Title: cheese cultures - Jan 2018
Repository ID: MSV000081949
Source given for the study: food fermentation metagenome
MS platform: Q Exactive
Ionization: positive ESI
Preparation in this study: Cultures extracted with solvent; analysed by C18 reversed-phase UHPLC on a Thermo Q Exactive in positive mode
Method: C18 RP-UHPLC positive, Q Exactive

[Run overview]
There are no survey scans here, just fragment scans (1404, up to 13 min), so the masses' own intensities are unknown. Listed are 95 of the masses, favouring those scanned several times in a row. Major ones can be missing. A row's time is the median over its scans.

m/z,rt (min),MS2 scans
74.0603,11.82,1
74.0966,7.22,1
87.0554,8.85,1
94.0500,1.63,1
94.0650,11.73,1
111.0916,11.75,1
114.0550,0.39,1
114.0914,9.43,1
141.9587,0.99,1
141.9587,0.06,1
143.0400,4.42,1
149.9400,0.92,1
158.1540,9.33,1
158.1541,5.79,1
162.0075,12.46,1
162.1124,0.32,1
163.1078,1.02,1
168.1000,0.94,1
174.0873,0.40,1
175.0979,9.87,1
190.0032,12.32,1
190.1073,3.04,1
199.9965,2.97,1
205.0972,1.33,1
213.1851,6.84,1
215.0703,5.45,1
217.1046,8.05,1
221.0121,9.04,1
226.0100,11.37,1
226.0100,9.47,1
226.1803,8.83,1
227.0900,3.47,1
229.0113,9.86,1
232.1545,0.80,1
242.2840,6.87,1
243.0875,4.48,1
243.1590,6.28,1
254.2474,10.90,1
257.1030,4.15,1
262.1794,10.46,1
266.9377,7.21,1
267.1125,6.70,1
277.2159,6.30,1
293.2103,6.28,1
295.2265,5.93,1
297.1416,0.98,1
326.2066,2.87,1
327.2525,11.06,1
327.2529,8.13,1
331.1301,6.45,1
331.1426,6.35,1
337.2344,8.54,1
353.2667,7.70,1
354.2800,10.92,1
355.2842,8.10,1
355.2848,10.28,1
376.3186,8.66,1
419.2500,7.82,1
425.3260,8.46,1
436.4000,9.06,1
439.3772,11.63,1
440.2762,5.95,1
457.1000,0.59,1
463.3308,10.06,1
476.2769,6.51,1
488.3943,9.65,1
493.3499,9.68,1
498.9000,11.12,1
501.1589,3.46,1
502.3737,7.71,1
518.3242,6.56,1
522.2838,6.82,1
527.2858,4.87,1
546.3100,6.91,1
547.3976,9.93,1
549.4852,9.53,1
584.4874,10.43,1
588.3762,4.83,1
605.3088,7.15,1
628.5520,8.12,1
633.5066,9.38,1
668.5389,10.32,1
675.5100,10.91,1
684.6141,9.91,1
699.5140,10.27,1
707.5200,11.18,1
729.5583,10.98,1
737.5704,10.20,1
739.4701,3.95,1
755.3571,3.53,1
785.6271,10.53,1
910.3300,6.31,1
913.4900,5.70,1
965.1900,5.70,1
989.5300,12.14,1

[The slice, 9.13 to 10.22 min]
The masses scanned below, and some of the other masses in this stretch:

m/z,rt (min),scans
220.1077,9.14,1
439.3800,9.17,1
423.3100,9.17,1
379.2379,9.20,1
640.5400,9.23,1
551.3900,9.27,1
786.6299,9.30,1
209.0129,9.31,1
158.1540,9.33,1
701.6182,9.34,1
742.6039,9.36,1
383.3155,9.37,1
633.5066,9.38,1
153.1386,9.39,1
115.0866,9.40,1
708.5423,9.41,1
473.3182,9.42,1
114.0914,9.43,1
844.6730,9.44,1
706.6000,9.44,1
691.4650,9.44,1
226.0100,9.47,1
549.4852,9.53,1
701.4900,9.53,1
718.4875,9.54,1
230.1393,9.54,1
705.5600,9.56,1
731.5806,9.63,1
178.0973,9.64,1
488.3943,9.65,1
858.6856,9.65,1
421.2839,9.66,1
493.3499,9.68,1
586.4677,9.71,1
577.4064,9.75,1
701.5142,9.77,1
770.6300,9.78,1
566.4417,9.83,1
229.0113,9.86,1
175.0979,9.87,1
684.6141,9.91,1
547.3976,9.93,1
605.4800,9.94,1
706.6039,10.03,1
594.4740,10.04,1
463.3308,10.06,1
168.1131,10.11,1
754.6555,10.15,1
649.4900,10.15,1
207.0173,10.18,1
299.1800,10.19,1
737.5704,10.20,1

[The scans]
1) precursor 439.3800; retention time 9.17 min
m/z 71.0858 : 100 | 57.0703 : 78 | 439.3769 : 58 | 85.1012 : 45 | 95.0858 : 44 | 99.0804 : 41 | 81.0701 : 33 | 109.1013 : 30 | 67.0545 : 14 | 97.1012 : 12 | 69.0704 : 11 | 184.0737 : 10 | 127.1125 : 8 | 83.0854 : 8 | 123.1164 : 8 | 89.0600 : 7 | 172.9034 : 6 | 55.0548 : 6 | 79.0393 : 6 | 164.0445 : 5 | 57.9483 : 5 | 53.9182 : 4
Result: C27H51O4+; most likely C27H52O5 as [M+H-H2O]+. No structure assigned. Class: Glycerolipids.
Peak assignments:
  55.0548 = C4H7+
  57.0703 = C4H9+
  67.0545 = C5H7+
  69.0704 = C5H9+
  71.0858 = C5H11+
  79.0393 = C2H7O3+
  81.0701 = C6H9+
  83.0854 = C6H11+
  85.1012 = C6H13+
  95.0858 = C7H11+
  97.1012 = C7H13+
  99.0804 = C6H11O+
  109.1013 = C8H13+
  123.1164 = C9H15+
  127.1125 = C8H15O+
  439.3769 = C27H51O4+ precursor

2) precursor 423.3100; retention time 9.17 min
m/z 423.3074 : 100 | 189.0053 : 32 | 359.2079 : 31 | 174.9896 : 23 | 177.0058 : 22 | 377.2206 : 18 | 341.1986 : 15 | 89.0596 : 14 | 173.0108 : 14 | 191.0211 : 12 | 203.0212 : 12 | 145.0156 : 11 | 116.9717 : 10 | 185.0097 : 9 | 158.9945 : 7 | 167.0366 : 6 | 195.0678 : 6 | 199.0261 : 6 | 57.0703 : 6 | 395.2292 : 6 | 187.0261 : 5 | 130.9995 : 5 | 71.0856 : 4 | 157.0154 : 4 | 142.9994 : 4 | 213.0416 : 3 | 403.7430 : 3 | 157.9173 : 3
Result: Low-mass fragments fit 89.0596 C4H9O2+, 71.0856 C5H11+, 57.0703 C4H9+.

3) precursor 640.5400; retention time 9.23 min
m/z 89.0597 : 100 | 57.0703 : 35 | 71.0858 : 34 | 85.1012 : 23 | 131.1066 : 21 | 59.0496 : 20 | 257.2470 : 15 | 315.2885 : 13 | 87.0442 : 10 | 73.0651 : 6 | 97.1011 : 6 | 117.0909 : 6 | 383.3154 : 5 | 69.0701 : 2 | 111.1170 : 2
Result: Low-mass fragments fit 131.1066 C7H15O2+, 117.0909 C6H13O2+, 97.1011 C7H13+, 89.0597 C4H9O2+, 87.0442 C4H7O2+, 85.1012 C6H13+, 73.0651 C4H9O+, 71.0858 C5H11+, 59.0496 C3H7O+, 57.0703 C4H9+.

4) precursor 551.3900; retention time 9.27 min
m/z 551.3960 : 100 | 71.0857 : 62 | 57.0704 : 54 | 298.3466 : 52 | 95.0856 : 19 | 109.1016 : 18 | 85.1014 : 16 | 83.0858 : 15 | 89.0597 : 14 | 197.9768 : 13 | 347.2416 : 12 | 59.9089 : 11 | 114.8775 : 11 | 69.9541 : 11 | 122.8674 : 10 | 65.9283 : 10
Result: Low-mass fragments fit 109.1016 C8H13+, 95.0856 C7H11+, 89.0597 C4H9O2+, 85.1014 C6H13+, 83.0858 C6H11+, 71.0857 C5H11+, 57.0704 C4H9+. Ranked ion formulas (unconfirmed): C27H55N2O9+, score 0.28.

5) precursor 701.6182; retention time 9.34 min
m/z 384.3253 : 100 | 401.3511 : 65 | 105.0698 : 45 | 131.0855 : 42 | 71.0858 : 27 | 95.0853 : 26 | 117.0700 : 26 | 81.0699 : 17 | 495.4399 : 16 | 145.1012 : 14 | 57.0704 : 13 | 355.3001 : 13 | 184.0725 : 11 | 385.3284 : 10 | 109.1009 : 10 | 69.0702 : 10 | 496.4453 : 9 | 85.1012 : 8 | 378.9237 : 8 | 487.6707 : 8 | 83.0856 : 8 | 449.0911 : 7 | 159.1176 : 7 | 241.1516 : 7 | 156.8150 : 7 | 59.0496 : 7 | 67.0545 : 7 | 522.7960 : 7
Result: Best ion formula, uncertain: C44H81N2O4+.
Peak assignments:
  57.0704 = C4H9+
  59.0496 = C3H7O+
  67.0545 = C5H7+
  69.0702 = C5H9+
  71.0858 = C5H11+
  81.0699 = C6H9+
  83.0856 = C6H11+
  85.1012 = C6H13+
  95.0853 = C7H11+
  105.0698 = C8H9+
  109.1009 = C8H13+
  117.0700 = C9H9+
  131.0855 = C10H11+
  145.1012 = C11H13+
  159.1176 = C12H15+
  355.3001 = C25H39O+
  384.3253 = C26H42NO+
  401.3511 = C26H45N2O+
  495.4399 = C31H59O4+
Chance of each structure for C44H80N2O4 [M+H]+:
  CCCCCCC(O)CCCCCCCCCCC(=O)NCc1cccc(CNC(=O)CCCCCCCCCCC(O)CCCCCC)c1, p=32%
  CCCCCCC(O)CCCCCCCCCCC(=O)NCc1ccc(CNC(=O)CCCCCCCCCCC(O)CCCCCC)cc1, p=8%
  CCC(O)CCCCCCCCCCCCCCC(=O)NCc1cccc(CNC(=O)CCCCCCCCCCCCCCC(O)CC)c1, p=3%
  CCCC(O)CCCCCCCCCCCCCC(=O)NCc1cccc(CNC(=O)CCCCCCCCCCCCCC(O)CCC)c1, p=3%
  not listed, p=54%

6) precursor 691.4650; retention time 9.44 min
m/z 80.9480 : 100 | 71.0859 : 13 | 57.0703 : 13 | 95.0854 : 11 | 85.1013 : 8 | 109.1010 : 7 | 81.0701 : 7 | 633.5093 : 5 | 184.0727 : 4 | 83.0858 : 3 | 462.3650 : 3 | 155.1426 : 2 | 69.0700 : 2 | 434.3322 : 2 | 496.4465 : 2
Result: Low-mass fragments fit 109.1010 C8H13+, 95.0854 C7H11+, 85.1013 C6H13+, 81.0701 C6H9+, 71.0859 C5H11+, 57.0703 C4H9+.

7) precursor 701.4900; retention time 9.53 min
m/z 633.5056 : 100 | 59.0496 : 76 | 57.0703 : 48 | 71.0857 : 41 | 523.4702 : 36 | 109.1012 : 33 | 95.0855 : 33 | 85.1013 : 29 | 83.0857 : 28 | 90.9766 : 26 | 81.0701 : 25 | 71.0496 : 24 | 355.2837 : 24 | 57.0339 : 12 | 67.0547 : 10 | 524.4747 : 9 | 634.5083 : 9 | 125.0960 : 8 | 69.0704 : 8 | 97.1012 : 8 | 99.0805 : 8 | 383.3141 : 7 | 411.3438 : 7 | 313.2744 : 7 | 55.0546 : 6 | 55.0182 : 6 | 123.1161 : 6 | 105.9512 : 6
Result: Low-mass fragments fit 125.0960 C8H13O+, 123.1161 C9H15+, 109.1012 C8H13+, 99.0805 C6H11O+, 97.1012 C7H13+, 95.0855 C7H11+, 85.1013 C6H13+, 83.0857 C6H11+, 81.0701 C6H9+, 71.0857 C5H11+, 71.0496 C4H7O+, 69.0704 C5H9+, 67.0547 C5H7+, 59.0496 C3H7O+, 57.0703 C4H9+, 57.0339 C3H5O+, 55.0546 C4H7+, 55.0182 C3H3O+.

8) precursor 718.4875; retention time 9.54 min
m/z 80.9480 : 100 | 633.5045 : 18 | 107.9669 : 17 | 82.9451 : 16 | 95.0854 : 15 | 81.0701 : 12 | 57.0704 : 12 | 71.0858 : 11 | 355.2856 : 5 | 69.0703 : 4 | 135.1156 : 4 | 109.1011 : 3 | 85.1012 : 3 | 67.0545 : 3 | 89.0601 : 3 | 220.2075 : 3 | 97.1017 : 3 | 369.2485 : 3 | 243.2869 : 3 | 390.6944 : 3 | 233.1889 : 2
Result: Low-mass fragments fit 95.0854 C7H11+, 81.0701 C6H9+, 71.0858 C5H11+, 57.0704 C4H9+.

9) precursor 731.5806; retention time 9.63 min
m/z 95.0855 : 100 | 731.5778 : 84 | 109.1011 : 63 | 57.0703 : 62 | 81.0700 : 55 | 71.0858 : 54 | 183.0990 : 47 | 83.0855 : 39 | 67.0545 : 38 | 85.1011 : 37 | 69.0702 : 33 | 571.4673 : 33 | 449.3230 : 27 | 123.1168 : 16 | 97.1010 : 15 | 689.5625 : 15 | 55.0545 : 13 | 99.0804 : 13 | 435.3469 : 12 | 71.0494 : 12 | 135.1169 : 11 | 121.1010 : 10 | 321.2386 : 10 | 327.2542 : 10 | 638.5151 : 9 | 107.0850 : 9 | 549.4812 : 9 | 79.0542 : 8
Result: Best ion formula, uncertain: C43H80NaO7+.
Peak assignments:
  55.0545 = C4H7+
  57.0703 = C4H9+
  67.0545 = C5H7+
  69.0702 = C5H9+
  71.0494 = C4H7O+
  71.0858 = C5H11+
  79.0542 = C6H7+
  81.0700 = C6H9+
  83.0855 = C6H11+
  85.1011 = C6H13+
  95.0855 = C7H11+
  97.1010 = C7H13+
  99.0804 = C6H11O+
  107.0850 = C8H11+
  109.1011 = C8H13+
  121.1010 = C9H13+
  123.1168 = C9H15+
  135.1169 = C10H15+
  183.0990 = C8H16NaO3+
  321.2386 = C18H34NaO3+
  327.2542 = C19H35O4+
  435.3469 = C27H47O4+
  449.3230 = C25H46NaO5+
  571.4673 = C35H64NaO4+ (C8H16O3 lost)
  731.5778 = C43H80NaO7+ precursor

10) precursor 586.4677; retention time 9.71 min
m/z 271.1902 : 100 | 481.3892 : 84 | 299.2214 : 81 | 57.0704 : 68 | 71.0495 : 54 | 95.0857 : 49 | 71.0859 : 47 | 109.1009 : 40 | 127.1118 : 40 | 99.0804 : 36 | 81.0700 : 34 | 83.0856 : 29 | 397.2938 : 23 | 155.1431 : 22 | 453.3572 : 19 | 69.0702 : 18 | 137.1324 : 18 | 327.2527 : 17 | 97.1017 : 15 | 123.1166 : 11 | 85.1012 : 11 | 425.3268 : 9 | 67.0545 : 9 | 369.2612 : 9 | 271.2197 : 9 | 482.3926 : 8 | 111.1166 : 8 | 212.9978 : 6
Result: Best ion formula, uncertain: C33H64NO7+.
Peak assignments:
  57.0704 = C4H9+
  67.0545 = C5H7+
  69.0702 = C5H9+
  71.0495 = C4H7O+
  71.0859 = C5H11+
  81.0700 = C6H9+
  83.0856 = C6H11+
  85.1012 = C6H13+
  95.0857 = C7H11+
  97.1017 = C7H13+
  99.0804 = C6H11O+
  109.1009 = C8H13+
  111.1166 = C8H15+
  123.1166 = C9H15+
  127.1118 = C8H15O+
  137.1324 = C10H17+
  155.1431 = C10H19O+
  271.1902 = C15H27O4+
  299.2214 = C17H31O4+
  327.2527 = C19H35O4+
  397.2938 = C23H41O5+ (C10H23NO2 lost)
  425.3268 = C25H45O5+ (C8H19NO2 lost)
  453.3572 = C27H49O5+ (C6H15NO2 lost)
  481.3892 = C29H53O5+ (C4H11NO2 lost)

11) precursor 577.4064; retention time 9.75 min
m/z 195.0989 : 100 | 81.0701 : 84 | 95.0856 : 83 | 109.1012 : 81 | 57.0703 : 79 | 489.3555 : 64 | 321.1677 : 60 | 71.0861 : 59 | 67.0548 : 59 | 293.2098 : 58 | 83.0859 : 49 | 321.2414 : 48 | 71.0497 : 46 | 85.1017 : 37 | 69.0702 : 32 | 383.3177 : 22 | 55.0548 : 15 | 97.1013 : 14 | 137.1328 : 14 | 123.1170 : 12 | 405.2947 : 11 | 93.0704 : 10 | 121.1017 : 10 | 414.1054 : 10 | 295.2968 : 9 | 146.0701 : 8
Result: Best ion formula, uncertain: C32H58NaO7+.
Peak assignments:
  55.0548 = C4H7+
  57.0703 = C4H9+
  67.0548 = C5H7+
  69.0702 = C5H9+
  71.0497 = C4H7O+
  71.0861 = C5H11+
  81.0701 = C6H9+
  83.0859 = C6H11+
  85.1017 = C6H13+
  93.0704 = C7H9+
  95.0856 = C7H11+
  97.1013 = C7H13+
  109.1012 = C8H13+
  121.1017 = C9H13+
  123.1170 = C9H15+
  137.1328 = C10H17+
  195.0989 = C9H16NaO3+
  293.2098 = C16H30NaO3+
  321.1677 = C16H26NaO5+

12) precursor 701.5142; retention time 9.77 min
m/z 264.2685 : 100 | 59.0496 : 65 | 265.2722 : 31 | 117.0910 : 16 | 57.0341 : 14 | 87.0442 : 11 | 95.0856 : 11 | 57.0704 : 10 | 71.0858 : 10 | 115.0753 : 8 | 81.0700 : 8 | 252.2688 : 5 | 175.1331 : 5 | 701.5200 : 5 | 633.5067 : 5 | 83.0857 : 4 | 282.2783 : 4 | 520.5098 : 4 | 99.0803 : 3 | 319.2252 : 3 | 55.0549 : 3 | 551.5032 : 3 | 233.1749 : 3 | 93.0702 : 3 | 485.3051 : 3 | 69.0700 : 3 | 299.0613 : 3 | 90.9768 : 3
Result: Best ion formula, uncertain: C41H74KO6+. Another ion of the same compound would help confirm this. Much of the strong signal is not assigned to this ion.

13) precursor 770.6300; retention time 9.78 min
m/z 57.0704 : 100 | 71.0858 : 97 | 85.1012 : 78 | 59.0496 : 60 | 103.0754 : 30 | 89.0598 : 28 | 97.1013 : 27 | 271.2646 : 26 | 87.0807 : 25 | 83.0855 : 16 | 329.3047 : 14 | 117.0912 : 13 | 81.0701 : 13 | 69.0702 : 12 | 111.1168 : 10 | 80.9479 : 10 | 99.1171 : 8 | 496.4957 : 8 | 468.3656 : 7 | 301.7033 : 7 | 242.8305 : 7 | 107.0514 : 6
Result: Low-mass fragments fit 117.0912 C6H13O2+, 111.1168 C8H15+, 103.0754 C5H11O2+, 99.1171 C7H15+, 97.1013 C7H13+, 89.0598 C4H9O2+, 87.0807 C5H11O+, 85.1012 C6H13+, 83.0855 C6H11+, 81.0701 C6H9+, 71.0858 C5H11+, 69.0702 C5H9+, 59.0496 C3H7O+, 57.0704 C4H9+.

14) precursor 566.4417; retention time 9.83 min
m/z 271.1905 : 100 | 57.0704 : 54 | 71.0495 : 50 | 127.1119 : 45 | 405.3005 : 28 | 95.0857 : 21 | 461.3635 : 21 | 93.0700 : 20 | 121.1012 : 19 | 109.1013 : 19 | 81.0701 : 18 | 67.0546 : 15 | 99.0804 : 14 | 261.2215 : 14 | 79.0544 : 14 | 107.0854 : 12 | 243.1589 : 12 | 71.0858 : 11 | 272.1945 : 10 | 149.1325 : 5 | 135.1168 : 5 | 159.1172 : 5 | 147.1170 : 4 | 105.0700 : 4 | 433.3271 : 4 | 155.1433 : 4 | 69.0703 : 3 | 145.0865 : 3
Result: Best ion formula, uncertain: C33H60NO6+.
Peak assignments:
  57.0704 = C4H9+
  67.0546 = C5H7+
  71.0495 = C4H7O+
  71.0858 = C5H11+
  79.0544 = C6H7+
  81.0701 = C6H9+
  93.0700 = C7H9+
  95.0857 = C7H11+
  99.0804 = C6H11O+
  107.0854 = C8H11+
  109.1013 = C8H13+
  121.1012 = C9H13+
  127.1119 = C8H15O+
  135.1168 = C10H15+
  147.1170 = C11H15+
  149.1325 = C11H17+
  159.1172 = C12H15+
  243.1589 = C13H23O4+
  261.2215 = C18H29O+
  271.1905 = C15H27O4+
  405.3005 = C25H41O4+ (C8H19NO2 lost)
  461.3635 = C29H49O4+ (C4H11NO2 lost)

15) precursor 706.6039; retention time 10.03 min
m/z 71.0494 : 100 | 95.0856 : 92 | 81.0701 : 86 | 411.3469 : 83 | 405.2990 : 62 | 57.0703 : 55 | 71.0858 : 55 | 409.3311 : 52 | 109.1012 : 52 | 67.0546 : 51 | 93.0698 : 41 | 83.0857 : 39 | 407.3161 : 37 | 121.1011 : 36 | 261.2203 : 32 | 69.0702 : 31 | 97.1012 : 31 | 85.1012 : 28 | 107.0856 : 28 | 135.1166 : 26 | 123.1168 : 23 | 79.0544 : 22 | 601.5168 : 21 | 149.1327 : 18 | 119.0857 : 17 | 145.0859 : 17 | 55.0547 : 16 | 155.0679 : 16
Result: Low-mass fragments fit 149.1327 C11H17+, 145.0859 C7H13O3+, 135.1166 C10H15+, 123.1168 C9H15+, 121.1011 C9H13+, 119.0857 C9H11+, 109.1012 C8H13+, 107.0856 C8H11+, 97.1012 C7H13+, 95.0856 C7H11+, 93.0698 C7H9+, 85.1012 C6H13+, 83.0857 C6H11+, 81.0701 C6H9+, 79.0544 C6H7+, 71.0858 C5H11+, 71.0494 C4H7O+, 69.0702 C5H9+, 67.0546 C5H7+, 57.0703 C4H9+, 55.0547 C4H7+.

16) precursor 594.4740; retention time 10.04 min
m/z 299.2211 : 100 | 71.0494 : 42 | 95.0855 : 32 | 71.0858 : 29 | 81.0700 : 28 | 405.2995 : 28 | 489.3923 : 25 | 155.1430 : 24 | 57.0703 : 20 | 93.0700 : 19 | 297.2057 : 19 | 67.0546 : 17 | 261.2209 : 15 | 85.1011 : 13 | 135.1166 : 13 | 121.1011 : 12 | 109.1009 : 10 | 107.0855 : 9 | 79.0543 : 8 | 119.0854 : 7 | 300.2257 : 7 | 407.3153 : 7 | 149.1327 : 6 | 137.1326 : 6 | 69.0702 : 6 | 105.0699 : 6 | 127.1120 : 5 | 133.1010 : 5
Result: Best ion formula, uncertain: C35H64NO6+.
Peak assignments:
  57.0703 = C4H9+
  67.0546 = C5H7+
  69.0702 = C5H9+
  71.0494 = C4H7O+
  71.0858 = C5H11+
  79.0543 = C6H7+
  81.0700 = C6H9+
  85.1011 = C6H13+
  93.0700 = C7H9+
  95.0855 = C7H11+
  105.0699 = C8H9+
  107.0855 = C8H11+
  109.1009 = C8H13+
  119.0854 = C9H11+
  121.1011 = C9H13+
  127.1120 = C8H15O+
  133.1010 = C10H13+
  135.1166 = C10H15+
  137.1326 = C10H17+
  149.1327 = C11H17+
  155.1430 = C10H19O+
  261.2209 = C18H29O+
  297.2057 = C17H29O4+
  299.2211 = C17H31O4+
  405.2995 = C25H41O4+ (C10H23NO2 lost)
  407.3153 = C25H43O4+ (C10H21NO2 lost)
  489.3923 = C31H53O4+ (C4H11NO2 lost)

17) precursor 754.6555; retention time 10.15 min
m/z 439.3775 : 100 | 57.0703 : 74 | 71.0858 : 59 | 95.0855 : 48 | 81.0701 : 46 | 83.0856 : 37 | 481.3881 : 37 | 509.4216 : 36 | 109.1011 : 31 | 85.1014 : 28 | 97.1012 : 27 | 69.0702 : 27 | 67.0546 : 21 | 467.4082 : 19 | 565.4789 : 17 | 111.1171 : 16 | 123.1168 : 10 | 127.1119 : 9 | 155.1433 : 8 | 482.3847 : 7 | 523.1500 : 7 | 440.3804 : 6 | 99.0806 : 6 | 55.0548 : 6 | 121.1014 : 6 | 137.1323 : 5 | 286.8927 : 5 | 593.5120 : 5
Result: Best ion formula, uncertain: C45H88NO7+.
Peak assignments:
  55.0548 = C4H7+
  57.0703 = C4H9+
  67.0546 = C5H7+
  69.0702 = C5H9+
  71.0858 = C5H11+
  81.0701 = C6H9+
  83.0856 = C6H11+
  85.1014 = C6H13+
  95.0855 = C7H11+
  97.1012 = C7H13+
  99.0806 = C6H11O+
  109.1011 = C8H13+
  111.1171 = C8H15+
  121.1014 = C9H13+
  123.1168 = C9H15+
  127.1119 = C8H15O+
  137.1323 = C10H17+
  155.1433 = C10H19O+
  439.3775 = C27H51O4+
  467.4082 = C29H55O4+
  481.3881 = C29H53O5+
  482.3847 = C28H52NO5+
  509.4216 = C31H57O5+
  593.5120 = C37H69O5+ (C8H19NO2 lost)

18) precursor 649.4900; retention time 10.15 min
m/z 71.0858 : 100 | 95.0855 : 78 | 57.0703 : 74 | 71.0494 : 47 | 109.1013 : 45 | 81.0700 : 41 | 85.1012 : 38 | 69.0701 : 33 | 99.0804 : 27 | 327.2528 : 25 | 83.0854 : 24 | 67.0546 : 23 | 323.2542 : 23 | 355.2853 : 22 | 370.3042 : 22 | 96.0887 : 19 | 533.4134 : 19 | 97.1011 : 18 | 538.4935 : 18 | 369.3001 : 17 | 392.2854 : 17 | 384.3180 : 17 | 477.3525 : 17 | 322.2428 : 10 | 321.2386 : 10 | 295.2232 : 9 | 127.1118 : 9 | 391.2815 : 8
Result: Low-mass fragments fit 127.1118 C8H15O+, 109.1013 C8H13+, 99.0804 C6H11O+, 97.1011 C7H13+, 95.0855 C7H11+, 85.1012 C6H13+, 83.0854 C6H11+, 81.0700 C6H9+, 71.0858 C5H11+, 71.0494 C4H7O+, 69.0701 C5H9+, 67.0546 C5H7+, 57.0703 C4H9+.

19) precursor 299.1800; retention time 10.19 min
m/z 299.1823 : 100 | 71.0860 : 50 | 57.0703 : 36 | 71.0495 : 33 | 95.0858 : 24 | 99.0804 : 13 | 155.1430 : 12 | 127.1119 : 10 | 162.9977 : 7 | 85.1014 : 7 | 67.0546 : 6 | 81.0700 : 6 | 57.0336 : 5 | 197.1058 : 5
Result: Low-mass fragments fit 155.1430 C10H19O+, 127.1119 C8H15O+, 99.0804 C6H11O+, 95.0858 C7H11+, 85.1014 C6H13+, 81.0700 C6H9+, 71.0860 C5H11+, 71.0495 C4H7O+, 67.0546 C5H7+, 57.0703 C4H9+, 57.0336 C3H5O+.

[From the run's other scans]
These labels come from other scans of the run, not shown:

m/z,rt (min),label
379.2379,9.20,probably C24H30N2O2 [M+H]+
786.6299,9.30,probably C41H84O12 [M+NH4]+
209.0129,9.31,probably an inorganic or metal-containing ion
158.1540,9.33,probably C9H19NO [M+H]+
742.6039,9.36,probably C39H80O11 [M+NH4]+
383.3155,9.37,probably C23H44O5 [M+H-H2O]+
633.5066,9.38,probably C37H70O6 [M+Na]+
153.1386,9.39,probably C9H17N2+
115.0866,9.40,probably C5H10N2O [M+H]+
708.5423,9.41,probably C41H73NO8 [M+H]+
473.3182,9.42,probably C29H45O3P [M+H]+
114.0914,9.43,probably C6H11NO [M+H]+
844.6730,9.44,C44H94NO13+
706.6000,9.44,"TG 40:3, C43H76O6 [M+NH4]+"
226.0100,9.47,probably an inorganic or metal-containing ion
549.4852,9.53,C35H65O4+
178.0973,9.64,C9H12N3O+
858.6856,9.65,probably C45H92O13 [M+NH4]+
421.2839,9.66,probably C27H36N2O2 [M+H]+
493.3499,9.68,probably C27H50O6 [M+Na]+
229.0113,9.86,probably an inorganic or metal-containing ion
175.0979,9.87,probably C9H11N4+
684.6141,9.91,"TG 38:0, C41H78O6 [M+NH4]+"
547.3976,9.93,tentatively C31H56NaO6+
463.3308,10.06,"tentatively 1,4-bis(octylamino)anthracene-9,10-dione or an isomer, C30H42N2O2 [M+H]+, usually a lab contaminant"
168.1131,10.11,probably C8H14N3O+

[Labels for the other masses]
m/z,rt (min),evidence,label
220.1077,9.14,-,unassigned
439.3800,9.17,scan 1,probably C27H52O5 [M+H-H2O]+
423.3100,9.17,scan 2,unassigned
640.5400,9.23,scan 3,unassigned
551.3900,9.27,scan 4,unassigned
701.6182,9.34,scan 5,tentatively C44H81N2O4+
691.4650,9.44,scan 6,unassigned
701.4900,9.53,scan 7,unassigned
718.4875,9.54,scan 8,unassigned
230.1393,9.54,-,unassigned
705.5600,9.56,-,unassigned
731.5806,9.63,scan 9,tentatively C43H80NaO7+
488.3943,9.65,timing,probably [M+NH4]+ of the molecule that gives 493.3499 (C27H50O6)
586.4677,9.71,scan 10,tentatively C33H64NO7+
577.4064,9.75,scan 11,tentatively C32H58NaO7+
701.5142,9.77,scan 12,tentatively C41H74KO6+ (the spectrum may be mixed)
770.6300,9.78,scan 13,unassigned
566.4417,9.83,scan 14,tentatively C33H60NO6+
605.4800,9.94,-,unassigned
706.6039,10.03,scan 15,unassigned
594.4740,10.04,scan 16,tentatively C35H64NO6+
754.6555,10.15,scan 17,tentatively C45H88NO7+
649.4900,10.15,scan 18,unassigned
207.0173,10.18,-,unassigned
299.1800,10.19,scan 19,unassigned
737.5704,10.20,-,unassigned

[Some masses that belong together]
- At 9.68 min, 2 masses probably come from one molecule, C27H50O6: 493.3499 [M+Na]+ and 488.3943 [M+NH4]+.